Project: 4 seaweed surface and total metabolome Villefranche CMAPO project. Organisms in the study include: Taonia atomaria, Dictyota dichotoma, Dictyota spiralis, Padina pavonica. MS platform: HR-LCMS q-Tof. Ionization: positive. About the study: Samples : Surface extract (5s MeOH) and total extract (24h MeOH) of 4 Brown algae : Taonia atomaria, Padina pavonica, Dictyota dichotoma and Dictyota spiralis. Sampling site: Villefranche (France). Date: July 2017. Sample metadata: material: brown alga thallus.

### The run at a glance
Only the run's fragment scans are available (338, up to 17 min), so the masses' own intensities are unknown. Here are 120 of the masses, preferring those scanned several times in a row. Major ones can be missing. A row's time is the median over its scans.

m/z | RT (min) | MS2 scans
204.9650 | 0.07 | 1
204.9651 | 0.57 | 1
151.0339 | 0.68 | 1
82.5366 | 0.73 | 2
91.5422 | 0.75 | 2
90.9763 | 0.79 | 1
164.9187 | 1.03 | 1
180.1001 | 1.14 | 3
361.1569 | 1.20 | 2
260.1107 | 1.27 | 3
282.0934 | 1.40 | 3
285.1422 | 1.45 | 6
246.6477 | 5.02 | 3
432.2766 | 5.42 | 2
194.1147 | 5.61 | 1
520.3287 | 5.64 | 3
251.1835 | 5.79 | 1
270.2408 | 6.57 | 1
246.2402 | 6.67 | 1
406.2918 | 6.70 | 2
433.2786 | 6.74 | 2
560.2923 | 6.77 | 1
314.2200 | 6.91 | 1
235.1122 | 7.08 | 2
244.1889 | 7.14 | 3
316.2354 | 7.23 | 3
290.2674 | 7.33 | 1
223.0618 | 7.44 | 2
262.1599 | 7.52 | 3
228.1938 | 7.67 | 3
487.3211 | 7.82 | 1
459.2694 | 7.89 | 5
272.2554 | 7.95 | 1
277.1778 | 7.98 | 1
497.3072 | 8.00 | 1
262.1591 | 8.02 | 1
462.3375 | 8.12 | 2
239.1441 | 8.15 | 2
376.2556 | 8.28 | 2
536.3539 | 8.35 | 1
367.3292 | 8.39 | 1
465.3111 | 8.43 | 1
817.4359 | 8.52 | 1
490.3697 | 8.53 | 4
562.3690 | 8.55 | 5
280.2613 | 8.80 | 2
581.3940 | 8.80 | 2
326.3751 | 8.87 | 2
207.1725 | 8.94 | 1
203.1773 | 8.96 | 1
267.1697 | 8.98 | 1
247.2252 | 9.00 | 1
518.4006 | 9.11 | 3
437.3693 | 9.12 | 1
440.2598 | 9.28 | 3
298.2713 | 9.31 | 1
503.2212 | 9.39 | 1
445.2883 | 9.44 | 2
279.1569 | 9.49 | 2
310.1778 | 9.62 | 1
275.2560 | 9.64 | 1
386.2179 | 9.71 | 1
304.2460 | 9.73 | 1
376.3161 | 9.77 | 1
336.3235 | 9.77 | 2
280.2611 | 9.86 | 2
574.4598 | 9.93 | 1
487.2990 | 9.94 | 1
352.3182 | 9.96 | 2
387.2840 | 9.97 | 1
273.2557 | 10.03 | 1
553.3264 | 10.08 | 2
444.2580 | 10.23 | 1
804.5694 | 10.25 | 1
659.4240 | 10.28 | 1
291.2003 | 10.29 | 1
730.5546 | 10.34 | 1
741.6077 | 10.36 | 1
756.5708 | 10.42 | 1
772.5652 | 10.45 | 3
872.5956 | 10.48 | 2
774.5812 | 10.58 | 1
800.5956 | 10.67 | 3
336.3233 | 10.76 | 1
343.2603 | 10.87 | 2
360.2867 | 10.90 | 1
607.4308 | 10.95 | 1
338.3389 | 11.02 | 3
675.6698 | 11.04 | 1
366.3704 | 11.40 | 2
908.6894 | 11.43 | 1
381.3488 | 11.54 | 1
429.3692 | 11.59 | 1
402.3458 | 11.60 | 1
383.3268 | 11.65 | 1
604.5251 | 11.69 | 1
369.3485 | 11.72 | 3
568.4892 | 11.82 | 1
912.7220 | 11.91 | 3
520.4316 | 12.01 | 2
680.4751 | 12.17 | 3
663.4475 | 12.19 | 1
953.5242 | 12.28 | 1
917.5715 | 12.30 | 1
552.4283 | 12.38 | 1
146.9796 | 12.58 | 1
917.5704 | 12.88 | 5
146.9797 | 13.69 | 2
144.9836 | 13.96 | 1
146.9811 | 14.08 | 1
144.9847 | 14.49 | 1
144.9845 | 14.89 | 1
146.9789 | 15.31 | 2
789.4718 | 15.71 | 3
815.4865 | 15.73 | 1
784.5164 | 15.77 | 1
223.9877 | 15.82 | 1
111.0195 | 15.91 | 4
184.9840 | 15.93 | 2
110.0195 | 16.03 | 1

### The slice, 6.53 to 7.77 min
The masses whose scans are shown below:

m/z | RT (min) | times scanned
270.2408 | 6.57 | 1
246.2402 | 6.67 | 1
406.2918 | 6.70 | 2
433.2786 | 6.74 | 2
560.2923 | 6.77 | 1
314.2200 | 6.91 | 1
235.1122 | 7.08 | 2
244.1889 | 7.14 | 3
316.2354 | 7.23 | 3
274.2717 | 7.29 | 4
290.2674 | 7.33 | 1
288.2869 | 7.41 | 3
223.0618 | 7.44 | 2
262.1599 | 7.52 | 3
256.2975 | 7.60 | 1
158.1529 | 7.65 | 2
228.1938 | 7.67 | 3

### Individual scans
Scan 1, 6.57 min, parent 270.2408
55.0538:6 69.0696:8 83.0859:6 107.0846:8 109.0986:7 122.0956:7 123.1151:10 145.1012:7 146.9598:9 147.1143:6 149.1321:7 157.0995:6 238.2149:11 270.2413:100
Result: Best ion formula, uncertain: C16H32NO2+.
Peak formulas, by exact mass:
  270.2413: precursor
  238.2149: C15H28NO+ loss of CH4O
  145.1012: C11H13+
  123.1151: C9H15+ loss of C7H17NO2
  122.0956: C8H12N+
  107.0846: C8H11+
  83.0859: C6H11+ loss of C10H21NO2
  69.0696: C5H9+
  55.0538: C4H7+

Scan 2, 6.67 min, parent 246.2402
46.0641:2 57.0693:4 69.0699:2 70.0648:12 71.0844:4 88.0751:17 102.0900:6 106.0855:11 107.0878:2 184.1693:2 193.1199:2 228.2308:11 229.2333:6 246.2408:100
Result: The ion is C14H32NO2+.
Peak formulas, by exact mass:
  246.2408: precursor
  228.2308: C14H30NO+ loss of H2O
  184.1693: C11H22NO+
  106.0855: C4H12NO2+ loss of C10H20
  102.0900: C5H12NO+ loss of C9H20O
  88.0751: C4H10NO+ loss of C10H22O
  71.0844: C5H11+ loss of C9H21NO2
  70.0648: C4H8N+
  69.0699: C5H9+
  57.0693: C4H9+ loss of C10H23NO2
  46.0641: C2H8N+

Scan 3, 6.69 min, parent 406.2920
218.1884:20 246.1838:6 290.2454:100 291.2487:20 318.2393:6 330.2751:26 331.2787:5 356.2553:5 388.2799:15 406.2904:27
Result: Ranked ion formulas (unconfirmed): C24H40NO4+, score 0.94. Top candidate: [M+H]+ of C24H39NO4. Under C24H40NO4+: fragments: 356.2553 C23H34NO2+, 318.2393 C20H32NO2+, 290.2454 C19H32NO+, 246.1838 C16H24NO+, 218.1884 C15H24N+.

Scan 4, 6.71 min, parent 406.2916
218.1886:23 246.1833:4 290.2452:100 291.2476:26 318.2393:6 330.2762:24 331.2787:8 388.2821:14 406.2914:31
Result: The ion is best explained as C24H40NO4+.
Peak formulas, by exact mass:
  406.2914: precursor
  388.2821: C24H38NO3+ loss of H2O
  330.2762: C22H36NO+ loss of C2H4O3
  318.2393: C20H32NO2+ loss of C4H8O2
  290.2452: C19H32NO+ loss of C5H8O3
  246.1833: C16H24NO+ loss of C8H16O3
  218.1886: C15H24N+ loss of C9H16O4

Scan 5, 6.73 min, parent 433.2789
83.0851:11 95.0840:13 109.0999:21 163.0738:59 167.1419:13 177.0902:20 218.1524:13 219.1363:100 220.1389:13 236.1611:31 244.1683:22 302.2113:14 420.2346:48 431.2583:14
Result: Fragments with one fitting formula: 109.0999 C8H13+, 83.0851 C6H11+.

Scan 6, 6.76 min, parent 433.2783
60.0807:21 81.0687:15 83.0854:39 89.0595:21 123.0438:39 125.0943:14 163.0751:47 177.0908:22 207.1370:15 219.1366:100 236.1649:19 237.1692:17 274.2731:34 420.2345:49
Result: Fragments with one fitting formula: 123.0438 C7H7O2+, 89.0595 C4H9O2+, 83.0854 C6H11+, 81.0687 C6H9+, 60.0807 C3H10N+. Possible markers: 89.0595 (polyethylene glycol unit).

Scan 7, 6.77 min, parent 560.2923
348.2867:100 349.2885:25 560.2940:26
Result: Ranked ion formulas (unconfirmed): C29H42N3O8+, score 0.15.

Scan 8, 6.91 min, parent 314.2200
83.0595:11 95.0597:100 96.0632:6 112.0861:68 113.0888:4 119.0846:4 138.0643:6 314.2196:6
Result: C19H28N3O+; most likely C19H27N3O as [M+H]+. No structure assigned.
Peak formulas, by exact mass:
  314.2196: precursor
  138.0643: C6H8N3O+ loss of C13H20
  119.0846: C9H11+ loss of C10H17N3O
  112.0861: C5H10N3+
  95.0597: C5H7N2+
  83.0595: C4H7N2+

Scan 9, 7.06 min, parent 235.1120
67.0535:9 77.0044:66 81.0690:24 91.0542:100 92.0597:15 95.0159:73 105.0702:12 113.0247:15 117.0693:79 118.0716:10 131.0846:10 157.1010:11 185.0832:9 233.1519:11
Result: Fragments with one fitting formula: 157.1010 C12H13+, 117.0693 C9H9+, 91.0542 C7H7+, 81.0690 C6H9+, 67.0535 C5H7+. Possible markers: 91.0542 (benzyl or tropylium).

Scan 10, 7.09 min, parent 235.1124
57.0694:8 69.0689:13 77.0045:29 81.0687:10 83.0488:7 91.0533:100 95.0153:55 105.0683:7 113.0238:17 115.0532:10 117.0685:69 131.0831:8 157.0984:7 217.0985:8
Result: Fragments with one fitting formula: 117.0685 C9H9+, 115.0532 C9H7+, 91.0533 C7H7+, 83.0488 C5H7O+, 81.0687 C6H9+, 69.0689 C5H9+, 57.0694 C4H9+. Possible markers: 91.0533 (benzyl or tropylium).

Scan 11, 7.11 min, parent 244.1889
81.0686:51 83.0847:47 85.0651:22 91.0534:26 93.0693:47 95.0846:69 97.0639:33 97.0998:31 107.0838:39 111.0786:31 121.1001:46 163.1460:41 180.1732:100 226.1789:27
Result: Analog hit: Brassylic acid | O=C(O)CCCCCCCCCCCC(=O)O | [M+H]+ | delta -0.9840 | +HN -O. Formula C13H25NO3, [M+H]+. The link is tentative.
Peak formulas, by exact mass:
  226.1789: C13H24NO2+ loss of H2O
  180.1732: C12H22N+ loss of CH2O2 + H2O
  121.1001: C9H13+
  97.0998: C7H13+ loss of C6H13NO3
  97.0639: C6H9O+ loss of C7H17NO2
  95.0846: C7H11+ loss of C6H15NO3
  93.0693: C7H9+
  91.0534: C7H7+
  85.0651: C5H9O+ loss of C8H17NO2
  83.0847: C6H11+ loss of C7H15NO3
  81.0686: C6H9+ loss of C7H17NO3

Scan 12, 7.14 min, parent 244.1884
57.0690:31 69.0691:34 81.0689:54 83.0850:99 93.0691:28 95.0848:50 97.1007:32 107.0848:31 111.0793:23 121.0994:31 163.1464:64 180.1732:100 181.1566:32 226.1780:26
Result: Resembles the [M+H]+ spectrum of Brassylic acid (O=C(O)CCCCCCCCCCCC(=O)O, m/z 245.1747); the precursor differs by +HN -O. That gives C13H25NO3 ([M+H]+). Suggests O replaced by NH (such as acid to amide). The formula is firmer than the structure.
Peak formulas, by exact mass:
  226.1780: C13H24NO2+ loss of H2O
  180.1732: C12H22N+ loss of CH2O2 + H2O
  163.1464: C12H19+
  111.0793: C7H11O+ loss of C6H15NO2
  107.0848: C8H11+
  97.1007: C7H13+ loss of C6H13NO3
  95.0848: C7H11+ loss of C6H15NO3
  93.0691: C7H9+
  83.0850: C6H11+ loss of C7H15NO3
  81.0689: C6H9+ loss of C7H17NO3
  69.0691: C5H9+ loss of C8H17NO3
  57.0690: C4H9+ loss of C9H17NO3

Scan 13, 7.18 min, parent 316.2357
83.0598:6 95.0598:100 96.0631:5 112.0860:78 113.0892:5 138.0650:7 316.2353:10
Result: C19H30N3O+; most likely C19H29N3O as [M+H]+. No structure assigned.
Peak formulas, by exact mass:
  316.2353: precursor
  138.0650: C6H8N3O+ loss of C13H22
  112.0860: C5H10N3+
  95.0598: C5H7N2+
  83.0598: C4H7N2+

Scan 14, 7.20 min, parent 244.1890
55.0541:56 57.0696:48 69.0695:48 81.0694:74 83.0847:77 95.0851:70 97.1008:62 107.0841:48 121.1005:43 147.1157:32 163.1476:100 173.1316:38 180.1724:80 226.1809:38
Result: C13H26NO3+; most likely C13H25NO3 as [M+H]+. No structure assigned. Likely class: Fatty Acyls.
Candidates for C13H25NO3 [M+H]+, with the chance of each:
  13-amino-13-oxotridecanoic acid, NC(=O)CCCCCCCCCCCC(=O)O (in silico): 0.17
  other: 0.83
Peak formulas, by exact mass:
  173.1316: C13H17+
  163.1476: C12H19+
  147.1157: C11H15+
  121.1005: C9H13+
  107.0841: C8H11+
  97.1008: C7H13+ loss of C6H13NO3
  95.0851: C7H11+ loss of C6H15NO3
  83.0847: C6H11+ loss of C7H15NO3
  81.0694: C6H9+ loss of C7H17NO3
  69.0695: C5H9+ loss of C8H17NO3
  57.0696: C4H9+ loss of C9H17NO3
  55.0541: C4H7+ loss of C9H19NO3

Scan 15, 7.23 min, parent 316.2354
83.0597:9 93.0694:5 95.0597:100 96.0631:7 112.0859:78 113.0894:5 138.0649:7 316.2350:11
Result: C19H30N3O+; most likely C19H29N3O as [M+H]+. No structure assigned.
Peak formulas, by exact mass:
  316.2350: precursor
  138.0649: C6H8N3O+ loss of C13H22
  112.0859: C5H10N3+
  95.0597: C5H7N2+
  93.0694: C7H9+
  83.0597: C4H7N2+

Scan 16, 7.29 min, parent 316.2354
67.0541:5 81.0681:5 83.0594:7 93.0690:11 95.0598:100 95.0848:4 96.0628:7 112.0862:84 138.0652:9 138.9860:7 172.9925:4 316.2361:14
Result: C19H30N3O+; most likely C19H29N3O as [M+H]+. No structure assigned.
Peak formulas, by exact mass:
  138.0652: C6H8N3O+ loss of C13H22
  112.0862: C5H10N3+
  95.0848: C7H11+
  95.0598: C5H7N2+
  93.0690: C7H9+
  83.0594: C4H7N2+
  67.0541: C5H7+

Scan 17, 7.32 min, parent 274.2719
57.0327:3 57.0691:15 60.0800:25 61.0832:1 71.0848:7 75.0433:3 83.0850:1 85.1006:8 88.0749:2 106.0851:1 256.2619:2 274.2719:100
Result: Tentatively (3-decoxy-2-hydroxypropyl)-trimethylazanium, CCCCCCCCCCOCC(O)C[N+](C)(C)C or a related isomer (C16H36NO2, [M]+).
Peak formulas, by exact mass:
  274.2719: precursor
  256.2619: C16H34NO+ loss of H2O
  106.0851: C4H12NO2+ loss of C12H24
  88.0749: C4H10NO+ loss of C12H26O
  85.1006: C6H13+ loss of C10H23NO2
  83.0850: C6H11+
  75.0433: C3H7O2+ loss of C13H29N
  71.0848: C5H11+
  60.0800: C3H10N+
  57.0691: C4H9+
  57.0327: C3H5O+

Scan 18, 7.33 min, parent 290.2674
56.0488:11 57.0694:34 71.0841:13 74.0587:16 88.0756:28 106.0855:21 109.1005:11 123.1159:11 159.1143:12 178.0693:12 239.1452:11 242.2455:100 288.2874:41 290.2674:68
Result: Best ion formula, uncertain: C16H36NO3+.
Peak formulas, by exact mass:
  290.2674: precursor
  242.2455: C15H32NO+ loss of CH4O2
  123.1159: C9H15+
  109.1005: C8H13+
  106.0855: C4H12NO2+ loss of C12H24O
  88.0756: C4H10NO+
  74.0587: C3H8NO+
  57.0694: C4H9+
  56.0488: C3H6N+

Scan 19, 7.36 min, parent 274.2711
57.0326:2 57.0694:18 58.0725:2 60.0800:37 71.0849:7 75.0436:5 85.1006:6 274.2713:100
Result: Tentatively (3-decoxy-2-hydroxypropyl)-trimethylazanium, CCCCCCCCCCOCC(O)C[N+](C)(C)C or a related isomer (C16H36NO2, [M]+).
Peak formulas, by exact mass:
  274.2713: precursor
  85.1006: C6H13+ loss of C10H23NO2
  75.0436: C3H7O2+ loss of C13H29N
  71.0849: C5H11+
  60.0800: C3H10N+
  57.0694: C4H9+
  57.0326: C3H5O+

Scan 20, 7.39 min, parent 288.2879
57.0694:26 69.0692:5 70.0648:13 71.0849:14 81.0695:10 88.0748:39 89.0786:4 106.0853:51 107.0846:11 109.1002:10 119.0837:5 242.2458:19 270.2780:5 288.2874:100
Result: The ion is C17H38NO2+.
Peak formulas, by exact mass:
  288.2874: precursor
  270.2780: C17H36NO+ loss of H2O
  242.2458: C15H32NO+ loss of C2H6O
  109.1002: C8H13+
  107.0846: C8H11+
  81.0695: C6H9+
  71.0849: C5H11+
  69.0692: C5H9+
  57.0694: C4H9+

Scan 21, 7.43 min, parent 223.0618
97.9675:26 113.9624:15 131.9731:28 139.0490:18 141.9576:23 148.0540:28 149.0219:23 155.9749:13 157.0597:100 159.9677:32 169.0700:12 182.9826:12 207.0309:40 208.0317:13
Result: No confident match or formula.

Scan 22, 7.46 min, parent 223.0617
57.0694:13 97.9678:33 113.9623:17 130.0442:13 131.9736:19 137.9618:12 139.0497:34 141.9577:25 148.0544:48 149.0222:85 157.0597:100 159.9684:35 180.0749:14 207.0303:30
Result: Fragments with one fitting formula: 57.0694 C4H9+.

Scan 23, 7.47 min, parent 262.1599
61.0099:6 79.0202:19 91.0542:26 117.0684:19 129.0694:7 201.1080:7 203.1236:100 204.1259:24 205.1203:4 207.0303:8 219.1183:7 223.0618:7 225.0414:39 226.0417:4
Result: Fragments with one fitting formula: 129.0694 C10H9+, 117.0684 C9H9+, 91.0542 C7H7+. Possible markers: 91.0542 (benzyl or tropylium).

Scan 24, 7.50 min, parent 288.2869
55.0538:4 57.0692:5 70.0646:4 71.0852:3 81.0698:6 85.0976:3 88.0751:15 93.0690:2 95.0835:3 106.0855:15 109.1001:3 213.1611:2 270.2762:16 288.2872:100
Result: The ion is C17H38NO2+.
Peak formulas, by exact mass:
  288.2872: precursor
  270.2762: C17H36NO+ loss of H2O
  109.1001: C8H13+
  93.0690: C7H9+
  81.0698: C6H9+
  71.0852: C5H11+
  57.0692: C4H9+
  55.0538: C4H7+

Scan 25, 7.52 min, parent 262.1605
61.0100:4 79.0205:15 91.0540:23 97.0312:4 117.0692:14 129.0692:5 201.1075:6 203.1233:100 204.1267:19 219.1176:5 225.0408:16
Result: Fragments with one fitting formula: 129.0692 C10H9+, 117.0692 C9H9+, 91.0540 C7H7+. Possible markers: 91.0540 (benzyl or tropylium).

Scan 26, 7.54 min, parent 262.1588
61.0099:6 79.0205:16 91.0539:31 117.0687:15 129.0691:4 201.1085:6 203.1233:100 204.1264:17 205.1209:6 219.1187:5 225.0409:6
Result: Fragments with one fitting formula: 117.0687 C9H9+, 91.0539 C7H7+. Possible markers: 91.0539 (benzyl or tropylium).

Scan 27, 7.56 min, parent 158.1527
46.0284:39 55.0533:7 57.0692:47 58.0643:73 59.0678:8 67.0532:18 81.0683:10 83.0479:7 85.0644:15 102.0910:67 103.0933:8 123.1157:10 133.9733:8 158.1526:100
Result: C9H20NO+; most likely C9H19NO as [M+H]+. No structure assigned. Likely class: Piperidines.
Candidates for C9H19NO [M+H]+, with the chance of each:
  2,2,6,6-Tetramethyl-4-piperidinol, CC1(C)CC(O)CC(C)(C)N1: 0.34
  2,2,5,6-tetramethylpiperidin-4-ol, CC1NC(C)(C)CC(O)C1C: 0.03
  other: 0.63
Peak formulas, by exact mass:
  158.1526: precursor
  123.1157: C9H15+ loss of H2O + NH3
  102.0910: C5H12NO+ loss of C4H8
  85.0644: C5H9O+ loss of C4H11N
  83.0479: C5H7O+
  67.0532: C5H7+
  58.0643: C3H8N+ loss of C6H12O
  57.0692: C4H9+ loss of C5H11NO
  55.0533: C4H7+ loss of C5H13NO
  46.0284: CH4NO+ loss of C8H16

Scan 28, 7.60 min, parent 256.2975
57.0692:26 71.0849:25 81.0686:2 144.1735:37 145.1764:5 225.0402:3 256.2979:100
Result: The ion is C17H38N+. Likely class: Organonitrogen compounds.
Peak formulas, by exact mass:
  256.2979: precursor
  144.1735: C9H22N+ loss of C8H16
  71.0849: C5H11+ loss of C12H27N
  57.0692: C4H9+ loss of C13H29N

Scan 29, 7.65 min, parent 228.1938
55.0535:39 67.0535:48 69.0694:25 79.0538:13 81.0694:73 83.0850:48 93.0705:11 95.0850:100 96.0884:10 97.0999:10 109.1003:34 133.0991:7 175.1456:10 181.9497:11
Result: The ion is C13H26NO2+.
Peak formulas, by exact mass:
  109.1003: C8H13+ loss of C5H13NO2
  97.0999: C7H13+ loss of C6H13NO2
  95.0850: C7H11+ loss of C6H15NO2
  83.0850: C6H11+ loss of C7H15NO2
  81.0694: C6H9+ loss of C7H17NO2
  79.0538: C6H7+
  69.0694: C5H9+ loss of C8H17NO2
  67.0535: C5H7+ loss of C8H19NO2
  55.0535: C4H7+ loss of C9H19NO2

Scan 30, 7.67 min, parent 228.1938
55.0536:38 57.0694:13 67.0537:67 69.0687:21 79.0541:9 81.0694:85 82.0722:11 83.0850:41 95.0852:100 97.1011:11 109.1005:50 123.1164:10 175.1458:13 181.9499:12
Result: The ion is C13H26NO2+.
Peak formulas, by exact mass:
  123.1164: C9H15+ loss of C4H11NO2
  109.1005: C8H13+ loss of C5H13NO2
  97.1011: C7H13+ loss of C6H13NO2
  95.0852: C7H11+ loss of C6H15NO2
  83.0850: C6H11+ loss of C7H15NO2
  81.0694: C6H9+ loss of C7H17NO2
  79.0541: C6H7+
  69.0687: C5H9+ loss of C8H17NO2
  67.0537: C5H7+ loss of C8H19NO2
  57.0694: C4H9+ loss of C9H17NO2
  55.0536: C4H7+ loss of C9H19NO2

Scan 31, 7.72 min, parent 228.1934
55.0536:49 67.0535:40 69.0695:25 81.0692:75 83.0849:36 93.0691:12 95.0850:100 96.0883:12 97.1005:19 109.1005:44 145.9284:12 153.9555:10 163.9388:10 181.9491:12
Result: The ion is C13H26NO2+.
Peak formulas, by exact mass:
  109.1005: C8H13+ loss of C5H13NO2
  97.1005: C7H13+ loss of C6H13NO2
  95.0850: C7H11+ loss of C6H15NO2
  93.0691: C7H9+
  83.0849: C6H11+ loss of C7H15NO2
  81.0692: C6H9+ loss of C7H17NO2
  69.0695: C5H9+ loss of C8H17NO2
  67.0535: C5H7+ loss of C8H19NO2
  55.0536: C4H7+ loss of C9H19NO2

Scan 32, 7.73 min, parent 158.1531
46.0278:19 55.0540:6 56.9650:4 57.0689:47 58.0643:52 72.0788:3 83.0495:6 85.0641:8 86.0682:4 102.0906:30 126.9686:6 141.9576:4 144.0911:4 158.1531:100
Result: C9H20NO+; most likely C9H19NO as [M+H]+. No structure assigned.
Candidates for C9H19NO [M+H]+, with the chance of each:
  2,2,6,6-Tetramethyl-4-piperidinol, CC1(C)CC(O)CC(C)(C)N1: 0.21
  other: 0.79
Peak formulas, by exact mass:
  158.1531: precursor
  102.0906: C5H12NO+ loss of C4H8
  85.0641: C5H9O+ loss of C4H11N
  83.0495: C5H7O+
  58.0643: C3H8N+ loss of C6H12O
  57.0689: C4H9+ loss of C5H11NO
  55.0540: C4H7+ loss of C5H13NO
  46.0278: CH4NO+ loss of C8H16

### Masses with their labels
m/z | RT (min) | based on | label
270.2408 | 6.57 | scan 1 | tentatively C16H32NO2+
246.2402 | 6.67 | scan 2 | C14H32NO2+
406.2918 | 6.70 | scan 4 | C24H40NO4+
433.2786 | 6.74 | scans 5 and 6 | unlabelled
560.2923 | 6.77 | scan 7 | unlabelled
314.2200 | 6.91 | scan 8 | probably C19H27N3O [M+H]+
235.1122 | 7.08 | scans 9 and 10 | unlabelled
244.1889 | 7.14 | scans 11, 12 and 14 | probably C13H25NO3 [M+H]+
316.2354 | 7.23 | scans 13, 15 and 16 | probably C19H29N3O [M+H]+
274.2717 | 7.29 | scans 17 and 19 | tentatively (3-decoxy-2-hydroxypropyl)-trimethylazanium or an isomer, C16H36NO2 [M]+, usually a lab contaminant
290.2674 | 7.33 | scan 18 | tentatively C16H36NO3+
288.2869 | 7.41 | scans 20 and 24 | C17H38NO2+
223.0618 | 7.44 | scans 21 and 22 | unlabelled
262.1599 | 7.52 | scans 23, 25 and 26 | unlabelled
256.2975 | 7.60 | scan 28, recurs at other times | C17H38N+ (perhaps background, or a peak's tail)
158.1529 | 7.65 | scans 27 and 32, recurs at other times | probably C9H19NO [M+H]+ (perhaps background, or a peak's tail)
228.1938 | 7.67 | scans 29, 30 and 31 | C13H26NO2+